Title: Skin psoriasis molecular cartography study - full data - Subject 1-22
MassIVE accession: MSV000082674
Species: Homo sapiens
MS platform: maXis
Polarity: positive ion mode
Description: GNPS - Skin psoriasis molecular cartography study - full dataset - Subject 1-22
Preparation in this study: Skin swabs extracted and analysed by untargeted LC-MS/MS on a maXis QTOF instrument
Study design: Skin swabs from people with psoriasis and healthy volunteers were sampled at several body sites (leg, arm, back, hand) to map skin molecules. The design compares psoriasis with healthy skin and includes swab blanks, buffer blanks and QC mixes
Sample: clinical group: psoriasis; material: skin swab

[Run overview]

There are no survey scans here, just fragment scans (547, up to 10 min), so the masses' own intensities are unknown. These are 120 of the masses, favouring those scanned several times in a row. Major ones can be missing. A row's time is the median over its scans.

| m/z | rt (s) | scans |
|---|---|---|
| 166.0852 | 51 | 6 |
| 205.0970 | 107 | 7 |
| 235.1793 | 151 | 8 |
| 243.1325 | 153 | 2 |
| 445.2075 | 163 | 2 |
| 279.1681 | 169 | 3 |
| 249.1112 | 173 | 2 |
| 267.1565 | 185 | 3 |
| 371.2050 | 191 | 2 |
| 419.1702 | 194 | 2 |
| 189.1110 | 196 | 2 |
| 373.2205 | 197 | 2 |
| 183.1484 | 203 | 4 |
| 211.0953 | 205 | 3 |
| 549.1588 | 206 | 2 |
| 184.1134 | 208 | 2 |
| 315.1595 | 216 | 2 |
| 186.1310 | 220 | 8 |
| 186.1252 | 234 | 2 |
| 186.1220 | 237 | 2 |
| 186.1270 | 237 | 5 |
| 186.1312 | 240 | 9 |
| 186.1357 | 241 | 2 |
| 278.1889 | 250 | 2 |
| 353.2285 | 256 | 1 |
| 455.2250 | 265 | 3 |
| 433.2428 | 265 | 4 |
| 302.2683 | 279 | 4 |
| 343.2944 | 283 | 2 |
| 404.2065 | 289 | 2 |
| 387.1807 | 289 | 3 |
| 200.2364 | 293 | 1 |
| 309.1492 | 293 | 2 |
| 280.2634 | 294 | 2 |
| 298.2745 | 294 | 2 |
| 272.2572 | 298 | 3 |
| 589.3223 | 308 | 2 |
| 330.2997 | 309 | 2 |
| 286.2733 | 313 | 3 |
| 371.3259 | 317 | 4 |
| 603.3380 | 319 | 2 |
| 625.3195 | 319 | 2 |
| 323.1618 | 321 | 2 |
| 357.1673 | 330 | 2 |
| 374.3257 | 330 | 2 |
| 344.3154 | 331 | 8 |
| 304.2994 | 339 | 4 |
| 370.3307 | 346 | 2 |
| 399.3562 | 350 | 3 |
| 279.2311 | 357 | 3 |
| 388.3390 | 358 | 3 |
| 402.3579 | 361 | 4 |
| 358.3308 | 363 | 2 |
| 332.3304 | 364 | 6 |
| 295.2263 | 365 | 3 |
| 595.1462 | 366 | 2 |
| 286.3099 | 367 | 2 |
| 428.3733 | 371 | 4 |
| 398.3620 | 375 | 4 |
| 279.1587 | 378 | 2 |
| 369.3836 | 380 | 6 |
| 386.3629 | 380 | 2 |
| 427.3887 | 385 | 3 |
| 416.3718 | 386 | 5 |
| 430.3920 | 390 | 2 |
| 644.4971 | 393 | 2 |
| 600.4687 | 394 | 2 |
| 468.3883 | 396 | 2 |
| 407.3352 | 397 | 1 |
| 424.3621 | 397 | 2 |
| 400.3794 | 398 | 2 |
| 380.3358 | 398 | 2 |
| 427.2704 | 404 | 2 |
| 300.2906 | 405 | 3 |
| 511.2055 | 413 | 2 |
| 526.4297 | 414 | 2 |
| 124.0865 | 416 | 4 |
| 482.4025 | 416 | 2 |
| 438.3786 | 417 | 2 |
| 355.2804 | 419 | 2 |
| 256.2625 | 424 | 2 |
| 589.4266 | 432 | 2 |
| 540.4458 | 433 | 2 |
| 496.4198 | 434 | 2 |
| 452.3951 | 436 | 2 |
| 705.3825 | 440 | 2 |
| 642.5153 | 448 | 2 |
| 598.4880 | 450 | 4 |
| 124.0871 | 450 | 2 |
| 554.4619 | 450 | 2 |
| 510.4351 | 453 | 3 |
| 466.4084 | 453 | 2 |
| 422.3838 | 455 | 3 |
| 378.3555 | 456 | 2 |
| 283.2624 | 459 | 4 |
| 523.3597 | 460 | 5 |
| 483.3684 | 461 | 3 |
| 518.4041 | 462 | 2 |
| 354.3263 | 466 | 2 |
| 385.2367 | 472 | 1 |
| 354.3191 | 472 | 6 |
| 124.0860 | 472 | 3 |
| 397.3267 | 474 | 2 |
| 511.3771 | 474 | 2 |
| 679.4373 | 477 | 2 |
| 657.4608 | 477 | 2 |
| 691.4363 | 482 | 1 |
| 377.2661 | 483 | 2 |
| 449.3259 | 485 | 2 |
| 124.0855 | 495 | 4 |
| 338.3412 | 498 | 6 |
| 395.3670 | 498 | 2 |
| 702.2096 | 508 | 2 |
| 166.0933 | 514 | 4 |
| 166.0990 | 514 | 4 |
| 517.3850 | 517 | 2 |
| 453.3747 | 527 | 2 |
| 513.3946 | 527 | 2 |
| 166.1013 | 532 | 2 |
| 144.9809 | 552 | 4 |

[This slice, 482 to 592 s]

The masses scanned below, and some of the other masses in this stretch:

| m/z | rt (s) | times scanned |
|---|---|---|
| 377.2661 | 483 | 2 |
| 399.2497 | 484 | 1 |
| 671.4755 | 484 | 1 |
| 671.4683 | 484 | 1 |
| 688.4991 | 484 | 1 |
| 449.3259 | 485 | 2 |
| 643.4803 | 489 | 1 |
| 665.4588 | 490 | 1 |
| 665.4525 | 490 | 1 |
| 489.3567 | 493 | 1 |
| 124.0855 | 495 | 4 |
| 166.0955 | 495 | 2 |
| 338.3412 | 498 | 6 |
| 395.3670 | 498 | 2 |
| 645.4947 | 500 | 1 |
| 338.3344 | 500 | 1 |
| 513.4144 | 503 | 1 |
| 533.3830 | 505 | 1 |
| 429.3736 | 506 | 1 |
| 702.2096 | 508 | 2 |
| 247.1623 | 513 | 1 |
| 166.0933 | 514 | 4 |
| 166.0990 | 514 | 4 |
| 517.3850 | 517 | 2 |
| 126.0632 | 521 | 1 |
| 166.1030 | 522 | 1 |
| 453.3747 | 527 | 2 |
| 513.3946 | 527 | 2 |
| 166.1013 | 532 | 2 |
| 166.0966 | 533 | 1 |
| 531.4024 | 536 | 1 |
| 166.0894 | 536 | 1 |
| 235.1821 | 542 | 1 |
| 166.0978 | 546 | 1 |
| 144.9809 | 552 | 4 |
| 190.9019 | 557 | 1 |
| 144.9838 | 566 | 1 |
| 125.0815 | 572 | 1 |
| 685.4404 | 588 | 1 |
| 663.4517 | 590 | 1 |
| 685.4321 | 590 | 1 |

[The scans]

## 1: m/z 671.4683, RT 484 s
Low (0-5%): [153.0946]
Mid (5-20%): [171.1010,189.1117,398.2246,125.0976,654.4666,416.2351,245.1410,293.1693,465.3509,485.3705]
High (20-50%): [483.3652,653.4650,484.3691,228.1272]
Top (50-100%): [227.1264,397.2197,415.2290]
Tentative composition C37H67O10+.
Peak assignments:
653.4650 = C37H65O9+
483.3652 = C28H51O6+
415.2290 = C21H35O8+
397.2197 = C21H33O7+
227.1264 = C12H19O4+
189.1117 = C9H17O4+
171.1010 = C9H15O3+

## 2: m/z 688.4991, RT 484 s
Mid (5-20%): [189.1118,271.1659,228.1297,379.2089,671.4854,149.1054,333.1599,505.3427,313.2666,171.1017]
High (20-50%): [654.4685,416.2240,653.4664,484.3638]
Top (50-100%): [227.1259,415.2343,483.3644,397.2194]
Composition C37H70NO10+; not identified further. Confidence 0.96. Class: Glycerolipids.
Peak assignments:
654.4685 = C37H66O9+•
653.4664 = C37H65O9+
484.3638 = C27H50NO6+
483.3644 = C28H51O6+
415.2343 = C21H35O8+
227.1259 = C12H19O4+
189.1118 = C9H17O4+
171.1017 = C9H15O3+

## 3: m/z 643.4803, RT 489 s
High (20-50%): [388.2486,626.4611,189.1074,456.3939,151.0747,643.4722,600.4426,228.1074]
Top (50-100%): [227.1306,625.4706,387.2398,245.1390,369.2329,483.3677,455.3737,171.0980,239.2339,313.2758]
Composition C36H67O9+; not identified further. This scan alone may not settle the call.

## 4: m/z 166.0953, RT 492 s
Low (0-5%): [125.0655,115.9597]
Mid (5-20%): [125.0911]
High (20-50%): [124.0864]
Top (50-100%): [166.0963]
Likely formula C6H13N3O ([M+Na]+, ion C6H13N3NaO+). This scan alone may not settle the call. Confidence 0.74.
Peak assignments:
166.0963 = C6H13N3NaO+ precursor
124.0864 = C6H10N3+

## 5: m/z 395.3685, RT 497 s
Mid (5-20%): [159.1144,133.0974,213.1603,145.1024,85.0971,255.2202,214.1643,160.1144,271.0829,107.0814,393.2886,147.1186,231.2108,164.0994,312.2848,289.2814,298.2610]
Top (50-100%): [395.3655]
Tentative composition C29H47+. This scan alone may not settle the call.

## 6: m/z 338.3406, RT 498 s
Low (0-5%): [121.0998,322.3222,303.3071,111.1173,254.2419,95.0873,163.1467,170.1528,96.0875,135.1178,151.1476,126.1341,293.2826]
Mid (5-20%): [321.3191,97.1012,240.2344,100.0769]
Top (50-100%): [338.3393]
Composition C22H44NO+; not identified further.

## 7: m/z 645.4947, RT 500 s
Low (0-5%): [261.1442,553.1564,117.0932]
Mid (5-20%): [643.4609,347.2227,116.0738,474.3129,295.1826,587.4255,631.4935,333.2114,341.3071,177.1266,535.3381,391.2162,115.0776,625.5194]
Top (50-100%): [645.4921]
Tentative composition C34H70NaO9+. This ion alone may not settle the call.

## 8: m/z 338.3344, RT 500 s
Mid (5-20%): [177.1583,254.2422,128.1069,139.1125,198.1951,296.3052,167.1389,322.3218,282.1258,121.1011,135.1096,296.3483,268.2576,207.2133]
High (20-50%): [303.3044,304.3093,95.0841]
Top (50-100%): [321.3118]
Fragments with one fitting formula: 121.1011 C9H13+. No confident formula. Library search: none.

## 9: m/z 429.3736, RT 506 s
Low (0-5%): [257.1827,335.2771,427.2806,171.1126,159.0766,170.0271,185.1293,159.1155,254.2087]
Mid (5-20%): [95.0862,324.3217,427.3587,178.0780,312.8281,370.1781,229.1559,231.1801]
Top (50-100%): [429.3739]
Tentative composition C29H49O2+.

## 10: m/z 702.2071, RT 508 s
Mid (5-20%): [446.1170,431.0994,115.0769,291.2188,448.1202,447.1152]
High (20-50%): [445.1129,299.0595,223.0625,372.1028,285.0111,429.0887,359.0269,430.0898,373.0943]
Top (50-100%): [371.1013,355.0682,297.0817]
Reads as siloxane background ion. This scan alone may not settle the call. Confidence 0.87.

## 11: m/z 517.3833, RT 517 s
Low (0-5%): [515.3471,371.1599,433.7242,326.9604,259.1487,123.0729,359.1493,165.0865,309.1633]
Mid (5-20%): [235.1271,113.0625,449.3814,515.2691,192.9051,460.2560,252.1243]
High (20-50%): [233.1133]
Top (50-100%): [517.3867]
Tentative composition C30H54NaO5+. This scan alone may not settle the call.

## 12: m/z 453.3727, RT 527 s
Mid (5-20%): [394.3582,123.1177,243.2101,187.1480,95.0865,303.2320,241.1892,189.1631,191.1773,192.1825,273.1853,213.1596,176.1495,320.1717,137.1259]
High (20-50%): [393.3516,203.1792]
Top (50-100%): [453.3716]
Composition C31H49O2+; not identified further. Confidence 0.98.
Peak assignments:
453.3716 = C31H49O2+ precursor
394.3582 = C29H46+•
393.3516 = C29H45+
303.2320 = C20H31O2+
273.1853 = C18H25O2+
243.2101 = C18H27+
203.1792 = C15H23+
189.1631 = C14H21+
187.1480 = C14H19+
123.1177 = C9H15+
95.0865 = C7H11+

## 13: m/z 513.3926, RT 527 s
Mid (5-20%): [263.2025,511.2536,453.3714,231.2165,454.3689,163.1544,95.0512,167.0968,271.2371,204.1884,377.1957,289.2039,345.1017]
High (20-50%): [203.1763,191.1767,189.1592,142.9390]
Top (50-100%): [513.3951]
Composition C33H53O4+; not identified further. This scan alone may not settle the call. Some main peaks are unassigned, so the spectrum may be mixed.

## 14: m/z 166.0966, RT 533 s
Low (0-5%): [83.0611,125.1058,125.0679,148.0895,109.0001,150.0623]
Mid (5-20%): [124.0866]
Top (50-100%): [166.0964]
Likely formula C8H11N3O ([M+H]+, ion C8H12N3O+). This scan alone may not settle the call. Confidence 0.77.
Peak assignments:
166.0964 = C8H12N3O+ precursor
124.0866 = C6H10N3+
83.0611 = C4H7N2+

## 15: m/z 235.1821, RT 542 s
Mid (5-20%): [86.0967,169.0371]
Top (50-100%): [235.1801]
Likely formula C14H22N2O ([M+H]+, ion C14H23N2O+). This scan alone may not settle the call. Confidence 0.81.
Peak assignments:
235.1801 = C14H23N2O+ precursor
86.0967 = C5H12N+

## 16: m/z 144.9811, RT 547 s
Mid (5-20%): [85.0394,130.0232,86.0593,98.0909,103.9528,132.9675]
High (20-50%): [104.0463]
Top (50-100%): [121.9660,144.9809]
Tentative composition C2H7ClO3P+. This scan alone may not settle the call. Some main peaks are unassigned, so the spectrum may be mixed.

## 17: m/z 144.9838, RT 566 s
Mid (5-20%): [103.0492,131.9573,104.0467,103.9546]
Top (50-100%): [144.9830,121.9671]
Reads as inorganic or metal-containing ion. Confidence 0.80.

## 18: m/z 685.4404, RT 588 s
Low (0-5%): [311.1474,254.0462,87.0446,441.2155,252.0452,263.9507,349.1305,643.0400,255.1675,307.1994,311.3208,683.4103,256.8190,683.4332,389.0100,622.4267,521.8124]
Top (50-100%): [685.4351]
Tentative composition C42H63NaO4P+. This ion alone may not settle the call.

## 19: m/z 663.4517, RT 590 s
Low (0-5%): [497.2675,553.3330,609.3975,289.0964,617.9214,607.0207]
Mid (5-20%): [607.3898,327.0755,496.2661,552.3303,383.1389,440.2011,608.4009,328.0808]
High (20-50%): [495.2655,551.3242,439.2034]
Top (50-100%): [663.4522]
Neutral formula C42H63O4P ([M+H]+); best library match Tris(2,4-di-tert-butylphenyl)phosphate, SMILES CC(C)(C)c1ccc(OP(=O)(Oc2ccc(C(C)(C)C)cc2C(C)(C)C)Oc2ccc(C(C)(C)C)cc2C(C)(C)C)c(C(C)(C)C)c1. (Organic acids and derivatives / Organic phosphoric acids and derivatives).
Peak assignments:
663.4522 = C42H64O4P+ precursor
608.4009 = C38H57O4P+•
607.3898 = C38H56O4P+
551.3242 = C34H48O4P+
495.2655 = C30H40O4P+
439.2034 = C26H32O4P+
383.1389 = C22H24O4P+
327.0755 = C18H16O4P+

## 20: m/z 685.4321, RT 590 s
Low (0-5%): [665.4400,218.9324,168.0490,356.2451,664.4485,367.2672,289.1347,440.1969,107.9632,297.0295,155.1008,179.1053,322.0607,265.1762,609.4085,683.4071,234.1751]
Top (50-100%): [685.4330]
Comes out with scan 19, and the two masses fit one molecule, C42H63O4P, as [M+H]+ there and [M+Na]+ here. The ion is then C42H63NaO4P+.

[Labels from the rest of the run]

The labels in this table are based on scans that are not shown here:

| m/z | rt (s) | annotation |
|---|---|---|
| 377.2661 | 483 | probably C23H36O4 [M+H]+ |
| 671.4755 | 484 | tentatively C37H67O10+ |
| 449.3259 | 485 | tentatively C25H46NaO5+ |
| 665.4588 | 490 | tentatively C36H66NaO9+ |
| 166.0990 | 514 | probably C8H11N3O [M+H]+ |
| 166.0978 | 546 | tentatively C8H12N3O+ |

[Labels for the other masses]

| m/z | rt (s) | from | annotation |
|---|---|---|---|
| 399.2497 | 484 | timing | probably [M+Na]+ of the molecule that gives 377.2661 (C23H36O4) |
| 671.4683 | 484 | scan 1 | tentatively C37H67O10+ |
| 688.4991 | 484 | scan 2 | C37H70NO10+ |
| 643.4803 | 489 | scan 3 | probably C36H67O9+ |
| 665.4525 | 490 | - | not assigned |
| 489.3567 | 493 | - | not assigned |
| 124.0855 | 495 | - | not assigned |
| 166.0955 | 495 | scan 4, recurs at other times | probably C6H13N3O [M+Na]+ (perhaps background, or a peak's tail) |
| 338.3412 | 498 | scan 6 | probably C22H44NO+ |
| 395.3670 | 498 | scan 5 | tentatively C29H47+ |
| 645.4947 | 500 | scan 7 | tentatively C34H70NaO9+ |
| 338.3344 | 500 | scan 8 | not assigned |
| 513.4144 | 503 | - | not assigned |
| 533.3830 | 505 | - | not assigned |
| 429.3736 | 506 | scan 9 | tentatively C29H49O2+ |
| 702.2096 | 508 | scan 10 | probably a siloxane background ion |
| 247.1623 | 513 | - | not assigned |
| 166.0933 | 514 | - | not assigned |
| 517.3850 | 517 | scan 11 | tentatively C30H54NaO5+ |
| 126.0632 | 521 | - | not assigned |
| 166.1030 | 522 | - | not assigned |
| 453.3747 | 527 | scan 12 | C31H49O2+ |
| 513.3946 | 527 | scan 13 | probably C33H53O4+ (the spectrum may be mixed) |
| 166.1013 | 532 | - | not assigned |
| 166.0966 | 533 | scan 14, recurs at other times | probably C8H11N3O [M+H]+ (perhaps background, or a peak's tail) |
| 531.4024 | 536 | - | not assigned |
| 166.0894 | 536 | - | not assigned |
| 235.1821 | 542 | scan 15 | probably C14H22N2O [M+H]+ |
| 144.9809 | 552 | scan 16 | tentatively C2H7ClO3P+ (the spectrum may be mixed) |
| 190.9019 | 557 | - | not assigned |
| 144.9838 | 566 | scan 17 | probably an inorganic or metal-containing ion |
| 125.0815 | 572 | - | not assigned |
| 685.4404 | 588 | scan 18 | tentatively C42H63NaO4P+ |
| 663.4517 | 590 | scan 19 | putatively Tris(2,4-di-tert-butylphenyl)phosphate, C42H63O4P [M+H]+, usually a lab contaminant |
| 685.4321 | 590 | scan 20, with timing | probably [M+Na]+ of the molecule that gives 663.4517 (putatively Tris(2,4-di-tert-butylphenyl)phosphate), usually a lab contaminant |

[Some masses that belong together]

- At 483 s, 2 masses probably come from one molecule, C23H36O4: 377.2661 [M+H]+ and 399.2497 [M+Na]+.
- At 590 s, 2 masses probably come from one molecule, putatively Tris(2,4-di-tert-butylphenyl)phosphate (C42H63O4P), usually a lab contaminant: 663.4517 [M+H]+ and 685.4321 [M+Na]+.